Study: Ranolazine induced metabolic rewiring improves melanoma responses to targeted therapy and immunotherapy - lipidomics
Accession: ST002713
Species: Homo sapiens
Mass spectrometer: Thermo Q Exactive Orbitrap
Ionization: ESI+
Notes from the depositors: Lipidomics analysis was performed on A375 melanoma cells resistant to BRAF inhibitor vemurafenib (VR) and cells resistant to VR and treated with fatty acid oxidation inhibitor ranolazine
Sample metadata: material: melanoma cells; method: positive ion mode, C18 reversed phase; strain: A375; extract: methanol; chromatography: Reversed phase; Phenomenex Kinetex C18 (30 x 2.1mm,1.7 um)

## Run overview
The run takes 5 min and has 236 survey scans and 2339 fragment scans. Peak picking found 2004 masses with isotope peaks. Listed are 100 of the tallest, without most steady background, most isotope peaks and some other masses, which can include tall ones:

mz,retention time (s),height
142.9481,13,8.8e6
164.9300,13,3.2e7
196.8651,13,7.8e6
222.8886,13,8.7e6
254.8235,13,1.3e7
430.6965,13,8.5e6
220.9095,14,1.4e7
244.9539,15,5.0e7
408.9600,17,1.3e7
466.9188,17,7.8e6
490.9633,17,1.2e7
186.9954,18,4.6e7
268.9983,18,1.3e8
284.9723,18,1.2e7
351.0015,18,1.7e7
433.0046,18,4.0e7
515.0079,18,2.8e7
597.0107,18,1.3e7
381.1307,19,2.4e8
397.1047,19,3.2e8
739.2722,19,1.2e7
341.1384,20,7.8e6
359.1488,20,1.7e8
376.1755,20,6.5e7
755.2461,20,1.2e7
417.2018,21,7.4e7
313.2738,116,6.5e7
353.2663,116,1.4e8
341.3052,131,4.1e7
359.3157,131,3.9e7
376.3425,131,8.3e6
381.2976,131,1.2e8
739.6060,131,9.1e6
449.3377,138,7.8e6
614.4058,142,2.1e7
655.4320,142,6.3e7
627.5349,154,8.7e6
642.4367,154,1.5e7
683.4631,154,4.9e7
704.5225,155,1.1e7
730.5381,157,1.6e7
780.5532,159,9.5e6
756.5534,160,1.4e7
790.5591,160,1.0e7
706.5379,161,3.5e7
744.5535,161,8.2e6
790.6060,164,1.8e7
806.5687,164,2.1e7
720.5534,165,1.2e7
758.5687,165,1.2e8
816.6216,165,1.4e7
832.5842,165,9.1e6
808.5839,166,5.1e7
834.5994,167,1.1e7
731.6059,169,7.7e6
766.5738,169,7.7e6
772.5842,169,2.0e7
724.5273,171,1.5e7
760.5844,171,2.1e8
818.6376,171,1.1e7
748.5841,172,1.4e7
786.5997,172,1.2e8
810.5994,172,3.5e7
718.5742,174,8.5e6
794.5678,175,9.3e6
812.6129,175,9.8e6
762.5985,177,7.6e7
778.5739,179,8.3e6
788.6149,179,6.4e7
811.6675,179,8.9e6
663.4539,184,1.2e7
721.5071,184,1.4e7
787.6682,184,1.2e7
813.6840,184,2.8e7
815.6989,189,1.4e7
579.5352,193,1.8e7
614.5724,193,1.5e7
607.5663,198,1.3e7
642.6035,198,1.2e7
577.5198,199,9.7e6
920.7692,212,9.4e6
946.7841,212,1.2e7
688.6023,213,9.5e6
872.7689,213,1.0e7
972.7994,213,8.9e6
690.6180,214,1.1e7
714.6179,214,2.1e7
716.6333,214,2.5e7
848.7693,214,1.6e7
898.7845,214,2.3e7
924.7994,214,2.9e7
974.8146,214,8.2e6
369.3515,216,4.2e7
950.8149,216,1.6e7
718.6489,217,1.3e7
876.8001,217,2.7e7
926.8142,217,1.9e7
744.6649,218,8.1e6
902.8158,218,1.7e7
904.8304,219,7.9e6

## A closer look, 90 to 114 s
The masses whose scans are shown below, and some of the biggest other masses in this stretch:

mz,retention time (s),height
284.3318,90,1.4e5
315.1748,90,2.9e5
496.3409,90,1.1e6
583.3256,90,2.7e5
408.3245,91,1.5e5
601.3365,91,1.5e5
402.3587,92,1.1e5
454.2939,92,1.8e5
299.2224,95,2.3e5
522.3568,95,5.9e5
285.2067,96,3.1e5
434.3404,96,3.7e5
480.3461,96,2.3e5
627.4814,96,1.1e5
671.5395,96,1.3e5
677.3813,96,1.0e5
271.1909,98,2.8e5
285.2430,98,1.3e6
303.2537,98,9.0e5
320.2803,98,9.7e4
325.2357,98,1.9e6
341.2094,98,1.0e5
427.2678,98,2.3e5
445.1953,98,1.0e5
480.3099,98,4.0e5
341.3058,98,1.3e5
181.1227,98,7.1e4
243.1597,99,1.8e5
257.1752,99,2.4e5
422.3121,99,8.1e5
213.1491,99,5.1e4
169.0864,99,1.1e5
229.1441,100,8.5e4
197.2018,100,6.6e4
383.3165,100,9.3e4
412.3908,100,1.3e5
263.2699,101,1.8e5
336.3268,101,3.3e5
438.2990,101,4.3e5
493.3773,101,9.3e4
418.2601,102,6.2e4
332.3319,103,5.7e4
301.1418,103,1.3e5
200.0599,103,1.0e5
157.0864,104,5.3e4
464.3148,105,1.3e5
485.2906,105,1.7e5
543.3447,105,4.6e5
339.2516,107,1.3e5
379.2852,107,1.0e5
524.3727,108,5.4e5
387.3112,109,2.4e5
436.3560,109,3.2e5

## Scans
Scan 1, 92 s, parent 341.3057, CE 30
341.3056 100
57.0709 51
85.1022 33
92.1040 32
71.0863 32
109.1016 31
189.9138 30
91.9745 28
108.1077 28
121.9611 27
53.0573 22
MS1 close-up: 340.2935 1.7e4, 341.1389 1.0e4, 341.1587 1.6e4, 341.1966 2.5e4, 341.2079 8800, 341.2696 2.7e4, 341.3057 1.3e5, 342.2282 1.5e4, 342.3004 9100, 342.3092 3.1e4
Ion formula C21H41O3+; adduct and structure open.

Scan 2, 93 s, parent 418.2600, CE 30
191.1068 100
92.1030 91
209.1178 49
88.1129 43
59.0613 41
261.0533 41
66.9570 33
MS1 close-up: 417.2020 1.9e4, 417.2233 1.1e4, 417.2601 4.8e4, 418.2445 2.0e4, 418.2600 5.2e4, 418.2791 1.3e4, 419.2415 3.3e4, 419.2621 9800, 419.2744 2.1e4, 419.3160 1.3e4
Best ion formula, uncertain: C24H36NO5+. This ion alone may not settle the call. Much of the strong signal is not assigned to this ion. The spectrum may be mixed.

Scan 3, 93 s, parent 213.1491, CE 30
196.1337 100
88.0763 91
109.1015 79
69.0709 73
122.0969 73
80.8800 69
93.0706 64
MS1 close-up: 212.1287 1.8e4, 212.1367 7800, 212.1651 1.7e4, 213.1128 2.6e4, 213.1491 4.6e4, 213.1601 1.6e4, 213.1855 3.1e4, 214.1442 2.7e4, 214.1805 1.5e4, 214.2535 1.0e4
Best ion formula, uncertain: C12H21O3+. This scan alone may not settle the call. Much of the strong signal is not assigned to this ion. The spectrum may be mixed.

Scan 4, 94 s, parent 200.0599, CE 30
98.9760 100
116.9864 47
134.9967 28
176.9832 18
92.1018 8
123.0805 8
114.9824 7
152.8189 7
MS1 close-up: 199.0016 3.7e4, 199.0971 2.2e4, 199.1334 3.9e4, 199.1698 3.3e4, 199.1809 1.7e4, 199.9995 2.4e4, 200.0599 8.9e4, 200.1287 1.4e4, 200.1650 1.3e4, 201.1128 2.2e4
Probably not a sample metabolite as such: calcium adduct ion, CaC7H14NO3+. The spectrum may be mixed.

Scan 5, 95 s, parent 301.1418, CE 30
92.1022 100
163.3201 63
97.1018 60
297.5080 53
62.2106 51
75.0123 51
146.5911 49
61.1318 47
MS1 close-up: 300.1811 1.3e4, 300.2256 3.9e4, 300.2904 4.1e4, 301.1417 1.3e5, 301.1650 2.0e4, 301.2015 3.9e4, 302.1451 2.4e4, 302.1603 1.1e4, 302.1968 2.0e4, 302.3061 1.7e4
Ion formula C16H22NaO4+; adduct and structure open. This ion alone may not settle the call. Much of the strong signal is not assigned to this ion.

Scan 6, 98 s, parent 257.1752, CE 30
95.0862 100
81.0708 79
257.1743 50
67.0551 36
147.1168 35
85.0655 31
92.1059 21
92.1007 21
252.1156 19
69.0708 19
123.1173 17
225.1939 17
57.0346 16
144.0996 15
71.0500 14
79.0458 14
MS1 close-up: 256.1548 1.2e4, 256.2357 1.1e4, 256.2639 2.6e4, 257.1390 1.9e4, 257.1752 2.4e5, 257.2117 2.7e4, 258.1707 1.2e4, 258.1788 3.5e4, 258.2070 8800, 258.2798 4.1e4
Best ion formula, uncertain: C14H25O4+.
Assigned peaks: 57.0346 = C3H5O+; 67.0551 = C5H7+ (C9H18O4 lost); 69.0708 = C5H9+ (C9H16O4 lost); 71.0500 = C4H7O+ (C10H18O3 lost); 81.0708 = C6H9+ (C8H16O4 lost); 85.0655 = C5H9O+ (C9H16O3 lost); 95.0862 = C7H11+ (C7H14O4 lost); 123.1173 = C9H15+ (C5H10O4 lost); 147.1168 = C11H15+; 257.1743 = precursor

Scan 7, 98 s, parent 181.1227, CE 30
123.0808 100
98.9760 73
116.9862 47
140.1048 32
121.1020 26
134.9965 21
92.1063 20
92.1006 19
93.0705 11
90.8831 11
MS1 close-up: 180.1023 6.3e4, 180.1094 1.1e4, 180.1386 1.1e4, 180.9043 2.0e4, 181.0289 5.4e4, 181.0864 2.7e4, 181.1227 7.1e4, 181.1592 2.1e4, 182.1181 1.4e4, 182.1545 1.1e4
Best ion formula, uncertain: C11H17O2+. This spectrum alone may not be enough to confirm it. Much of the strong signal is not assigned to this ion. The spectrum may be mixed.

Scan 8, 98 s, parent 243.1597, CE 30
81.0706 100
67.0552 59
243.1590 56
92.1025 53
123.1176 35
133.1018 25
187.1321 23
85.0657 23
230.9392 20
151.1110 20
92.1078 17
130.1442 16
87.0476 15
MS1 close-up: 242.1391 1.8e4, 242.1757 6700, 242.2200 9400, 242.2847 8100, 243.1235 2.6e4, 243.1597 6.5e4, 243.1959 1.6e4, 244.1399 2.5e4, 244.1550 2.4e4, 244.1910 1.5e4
Best ion formula, uncertain: C13H23O4+. This scan alone may not settle the call.
Candidates for C13H22O4 [M+H]+, with the chance of each: methyl 2-acetyloxy-1-butylcyclopentane-1-carboxylate, CCCCC1(C(=O)OC)CCCC1OC(C)=O, p=12%; Disseminin B, CC(O)C(C)C(=O)C1COC2(C)OCC1C2C, p=3%; something else, p=85%
Assigned peaks: 67.0552 = C5H7+ (C8H16O4 lost); 81.0706 = C6H9+ (C7H14O4 lost); 85.0657 = C5H9O+ (C8H14O3 lost); 123.1176 = C9H15+ (C4H8O4 lost); 133.1018 = C10H13+; 243.1590 = precursor

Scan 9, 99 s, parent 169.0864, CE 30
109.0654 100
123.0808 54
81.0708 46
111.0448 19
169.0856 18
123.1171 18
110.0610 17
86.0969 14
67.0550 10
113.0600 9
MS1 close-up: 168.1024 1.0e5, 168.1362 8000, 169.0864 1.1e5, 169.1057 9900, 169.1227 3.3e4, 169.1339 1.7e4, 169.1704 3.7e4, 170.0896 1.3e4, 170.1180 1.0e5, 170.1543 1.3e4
Losses from the precursor: CH2O2 to 123.0808, C2H4O2 to 109.0654. Low-mass fragments fit 111.0448 C6H7O2+, 110.0610 C6H8NO+, 81.0708 C6H9+, 67.0550 C5H7+. The spectrum may be mixed.

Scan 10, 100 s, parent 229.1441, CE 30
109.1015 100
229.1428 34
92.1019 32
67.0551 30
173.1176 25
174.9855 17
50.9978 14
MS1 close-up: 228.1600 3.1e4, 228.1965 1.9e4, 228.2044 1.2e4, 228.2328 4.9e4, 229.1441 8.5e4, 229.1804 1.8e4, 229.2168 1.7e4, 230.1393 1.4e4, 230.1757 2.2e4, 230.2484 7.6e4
Ion C12H21O4+, likely [M+H]+ of C12H20O4; structure open.
Assigned peaks: 67.0551 = C5H7+ (C7H14O4 lost); 109.1015 = C8H13+ (C4H8O4 lost); 173.1176 = C9H17O3+ (C3H4O lost); 229.1428 = precursor

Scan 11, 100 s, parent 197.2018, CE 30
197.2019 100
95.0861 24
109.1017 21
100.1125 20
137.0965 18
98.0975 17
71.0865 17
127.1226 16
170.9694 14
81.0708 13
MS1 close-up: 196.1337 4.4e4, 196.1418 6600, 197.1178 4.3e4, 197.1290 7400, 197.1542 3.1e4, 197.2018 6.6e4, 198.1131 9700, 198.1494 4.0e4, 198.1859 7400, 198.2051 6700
Best ion formula, uncertain: C12H25N2+. The spectrum may be mixed.
Candidates for C12H24N2 [M+H]+, with the chance of each: 2,7,8,9-tetramethyl-2,8-diazaspiro[4.5]decane, CC1CC2(CCN(C)C2)CC(C)N1C, p=22%; [1-(3-methylcyclopentyl)-3-methylidenepentyl]hydrazine, C=C(CC)CC(NN)C1CCC(C)C1, p=3%; something else, p=75%
Assigned peaks: 71.0865 = C5H11+ (C7H14N2 lost); 81.0708 = C6H9+ (C6H16N2 lost); 95.0861 = C7H11+ (C5H14N2 lost); 98.0975 = C6H12N+ (C6H13N lost); 100.1125 = C6H14N+ (C6H11N lost); 109.1017 = C8H13+ (C4H12N2 lost); 197.2019 = precursor

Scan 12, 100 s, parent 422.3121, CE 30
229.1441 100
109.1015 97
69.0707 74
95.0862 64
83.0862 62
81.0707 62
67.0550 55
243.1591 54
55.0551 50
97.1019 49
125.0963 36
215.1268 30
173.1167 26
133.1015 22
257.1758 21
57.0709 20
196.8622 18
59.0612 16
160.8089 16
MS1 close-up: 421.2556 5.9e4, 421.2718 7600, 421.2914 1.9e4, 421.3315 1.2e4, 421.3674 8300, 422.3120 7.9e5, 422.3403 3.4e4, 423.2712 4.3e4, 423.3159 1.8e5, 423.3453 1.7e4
Candidate ion formulas, none certain: C21H44NO7+ 0.72; C22H40N5O3+ 0.27. If C21H44NO7+: assigned product ions: 229.1441 C12H21O4+, 133.1015 C10H13+, 125.0963 C8H13O+, 109.1015 C8H13+, 97.1019 C7H13+, 95.0862 C7H11+, 83.0862 C6H11+, 81.0707 C6H9+, 69.0707 C5H9+, 67.0550 C5H7+, 57.0709 C4H9+, 55.0551 C4H7+.

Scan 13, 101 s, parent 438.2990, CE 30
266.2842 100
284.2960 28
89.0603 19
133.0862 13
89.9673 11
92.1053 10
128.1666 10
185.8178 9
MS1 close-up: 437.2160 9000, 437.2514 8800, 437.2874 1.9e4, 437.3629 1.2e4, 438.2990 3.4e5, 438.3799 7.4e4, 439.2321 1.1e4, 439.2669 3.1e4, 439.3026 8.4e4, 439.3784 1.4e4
Ion formula C21H45NO6P+; adduct and structure open. This scan alone may not settle the call.

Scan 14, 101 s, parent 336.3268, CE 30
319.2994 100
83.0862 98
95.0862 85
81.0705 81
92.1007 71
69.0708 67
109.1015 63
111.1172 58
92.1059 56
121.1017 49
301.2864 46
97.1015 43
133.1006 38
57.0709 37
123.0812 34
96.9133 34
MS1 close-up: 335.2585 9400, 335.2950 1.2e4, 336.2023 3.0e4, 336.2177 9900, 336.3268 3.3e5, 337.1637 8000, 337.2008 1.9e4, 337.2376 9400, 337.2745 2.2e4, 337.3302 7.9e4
Ion formula C22H42NO+; adduct and structure open.
Assigned peaks: 57.0709 = C4H9+; 69.0708 = C5H9+; 81.0705 = C6H9+; 83.0862 = C6H11+; 95.0862 = C7H11+; 97.1015 = C7H13+; 109.1015 = C8H13+; 111.1172 = C8H15+; 121.1017 = C9H13+; 123.0812 = C8H11O+

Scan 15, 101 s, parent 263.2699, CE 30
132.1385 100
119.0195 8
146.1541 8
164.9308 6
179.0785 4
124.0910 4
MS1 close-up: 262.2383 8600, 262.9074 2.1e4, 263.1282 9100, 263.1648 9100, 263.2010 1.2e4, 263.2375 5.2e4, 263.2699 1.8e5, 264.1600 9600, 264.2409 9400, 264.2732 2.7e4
Best ion formula, uncertain: C14H35N2O2+. This scan alone may not settle the call.
Assigned peaks: 132.1385 = C7H18NO+ (C7H17NO lost); 146.1541 = C8H20NO+ (C6H15NO lost)

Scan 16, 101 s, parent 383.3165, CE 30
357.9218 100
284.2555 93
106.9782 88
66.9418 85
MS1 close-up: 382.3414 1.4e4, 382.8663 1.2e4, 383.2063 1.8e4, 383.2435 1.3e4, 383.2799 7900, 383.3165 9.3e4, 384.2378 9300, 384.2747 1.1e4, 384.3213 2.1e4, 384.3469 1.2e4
Best ion formula, uncertain: C23H43O4+. This ion alone may not settle the call. Much of the strong signal is not assigned to this ion.

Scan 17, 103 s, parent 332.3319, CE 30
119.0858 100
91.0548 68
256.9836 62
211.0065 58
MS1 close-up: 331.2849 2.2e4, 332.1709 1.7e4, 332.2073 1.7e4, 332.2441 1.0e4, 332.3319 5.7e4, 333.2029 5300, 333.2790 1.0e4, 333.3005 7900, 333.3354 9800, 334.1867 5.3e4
Best ion formula, uncertain: C23H42N+.
Assigned peaks: 91.0548 = C7H7+; 119.0858 = C9H11+

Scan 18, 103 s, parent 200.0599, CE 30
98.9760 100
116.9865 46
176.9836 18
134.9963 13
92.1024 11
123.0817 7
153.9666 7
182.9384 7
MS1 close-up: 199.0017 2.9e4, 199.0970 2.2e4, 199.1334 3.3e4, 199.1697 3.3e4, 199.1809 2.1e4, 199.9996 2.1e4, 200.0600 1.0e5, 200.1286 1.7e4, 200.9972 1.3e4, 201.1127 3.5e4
Probably not a sample metabolite as such: calcium adduct ion, CaC7H14NO3+.

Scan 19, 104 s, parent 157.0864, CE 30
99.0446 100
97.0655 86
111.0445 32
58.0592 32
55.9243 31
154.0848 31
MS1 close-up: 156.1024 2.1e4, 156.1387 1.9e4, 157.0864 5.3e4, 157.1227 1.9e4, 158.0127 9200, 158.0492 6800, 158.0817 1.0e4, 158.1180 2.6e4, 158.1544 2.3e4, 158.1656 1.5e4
Best ion formula, uncertain: C8H13O3+.
Candidates for C8H12O3 [M+H]+, with the chance of each: 3-methyl-5-(2-oxopropyl)oxolan-2-one, CC(=O)CC1CC(C)C(=O)O1, p=9%; 4-(2-methoxyethenylidene)-2,2-dimethyl-1,3-dioxolane, COC=C=C1COC(C)(C)O1, p=5%; something else, p=86%
Assigned peaks: 97.0655 = C6H9O+ (C2H4O2 lost); 99.0446 = C5H7O2+ (C3H6O lost); 111.0445 = C6H7O2+ (C2H6O lost)

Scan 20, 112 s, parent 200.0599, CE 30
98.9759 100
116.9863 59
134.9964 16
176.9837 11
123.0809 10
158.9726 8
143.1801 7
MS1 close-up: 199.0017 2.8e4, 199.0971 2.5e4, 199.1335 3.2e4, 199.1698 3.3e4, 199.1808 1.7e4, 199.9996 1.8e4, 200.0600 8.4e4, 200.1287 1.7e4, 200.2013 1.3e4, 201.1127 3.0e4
Probably not a sample metabolite as such: calcium adduct ion, CaC7H14NO3+. The spectrum may be mixed.

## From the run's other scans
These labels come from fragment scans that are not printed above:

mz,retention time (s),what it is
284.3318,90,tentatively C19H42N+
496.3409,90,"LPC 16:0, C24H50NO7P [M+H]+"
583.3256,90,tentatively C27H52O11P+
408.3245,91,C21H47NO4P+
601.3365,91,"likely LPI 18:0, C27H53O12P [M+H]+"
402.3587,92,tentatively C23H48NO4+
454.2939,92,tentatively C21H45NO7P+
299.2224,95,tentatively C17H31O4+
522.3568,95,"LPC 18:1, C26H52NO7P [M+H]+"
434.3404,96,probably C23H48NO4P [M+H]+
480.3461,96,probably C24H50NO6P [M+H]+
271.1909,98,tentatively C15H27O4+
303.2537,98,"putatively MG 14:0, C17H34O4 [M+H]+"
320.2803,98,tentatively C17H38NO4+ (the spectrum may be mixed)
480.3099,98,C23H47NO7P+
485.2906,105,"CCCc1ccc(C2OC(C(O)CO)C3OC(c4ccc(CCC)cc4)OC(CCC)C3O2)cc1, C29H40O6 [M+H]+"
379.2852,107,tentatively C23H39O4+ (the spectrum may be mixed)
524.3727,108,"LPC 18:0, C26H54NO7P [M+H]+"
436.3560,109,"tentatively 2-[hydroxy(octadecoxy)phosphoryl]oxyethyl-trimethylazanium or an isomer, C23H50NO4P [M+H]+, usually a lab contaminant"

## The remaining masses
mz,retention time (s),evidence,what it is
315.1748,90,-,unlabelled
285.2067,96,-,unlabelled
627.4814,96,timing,probably [2M+Na]+ of the molecule that gives 303.2537 (putatively MG 14:0)
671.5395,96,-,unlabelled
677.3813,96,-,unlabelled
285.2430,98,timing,probably [M+H-H2O]+ of the molecule that gives 303.2537 (putatively MG 14:0)
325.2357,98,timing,probably [M+Na]+ of the molecule that gives 303.2537 (putatively MG 14:0)
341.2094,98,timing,probably [M+K]+ of the molecule that gives 303.2537 (putatively MG 14:0)
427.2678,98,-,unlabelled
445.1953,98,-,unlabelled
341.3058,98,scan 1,probably C21H41O3+
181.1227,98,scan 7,tentatively C11H17O2+ (the spectrum may be mixed)
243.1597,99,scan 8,tentatively C13H23O4+
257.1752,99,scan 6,tentatively C14H25O4+
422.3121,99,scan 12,unlabelled
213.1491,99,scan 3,tentatively C12H21O3+ (the spectrum may be mixed)
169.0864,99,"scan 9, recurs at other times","unlabelled (perhaps background, or a peak's tail)"
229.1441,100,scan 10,probably C12H20O4 [M+H]+
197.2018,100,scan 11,tentatively C12H25N2+ (the spectrum may be mixed)
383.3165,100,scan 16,tentatively C23H43O4+ (the spectrum may be mixed)
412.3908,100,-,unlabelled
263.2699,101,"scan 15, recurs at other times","tentatively C14H35N2O2+ (perhaps background, or a peak's tail)"
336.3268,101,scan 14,C22H42NO+
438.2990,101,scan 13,probably C21H45NO6P+
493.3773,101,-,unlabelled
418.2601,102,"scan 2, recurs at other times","tentatively C24H36NO5+ (the spectrum may be mixed) (perhaps background, or a peak's tail)"
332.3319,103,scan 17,tentatively C23H42N+
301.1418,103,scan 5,probably C16H22NaO4+ (the spectrum may be mixed)
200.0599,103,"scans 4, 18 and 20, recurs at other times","probably a calcium adduct ion (perhaps background, or a peak's tail)"
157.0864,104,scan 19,tentatively C8H13O3+
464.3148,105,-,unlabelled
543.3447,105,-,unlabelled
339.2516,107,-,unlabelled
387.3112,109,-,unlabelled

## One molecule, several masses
- At 98 s, 5 masses probably come from one molecule, putatively MG 14:0 (C17H34O4): 303.2537 [M+H]+, 325.2357 [M+Na]+, 341.2094 [M+K]+, 285.2430 [M+H-H2O]+ and 627.4814 [2M+Na]+.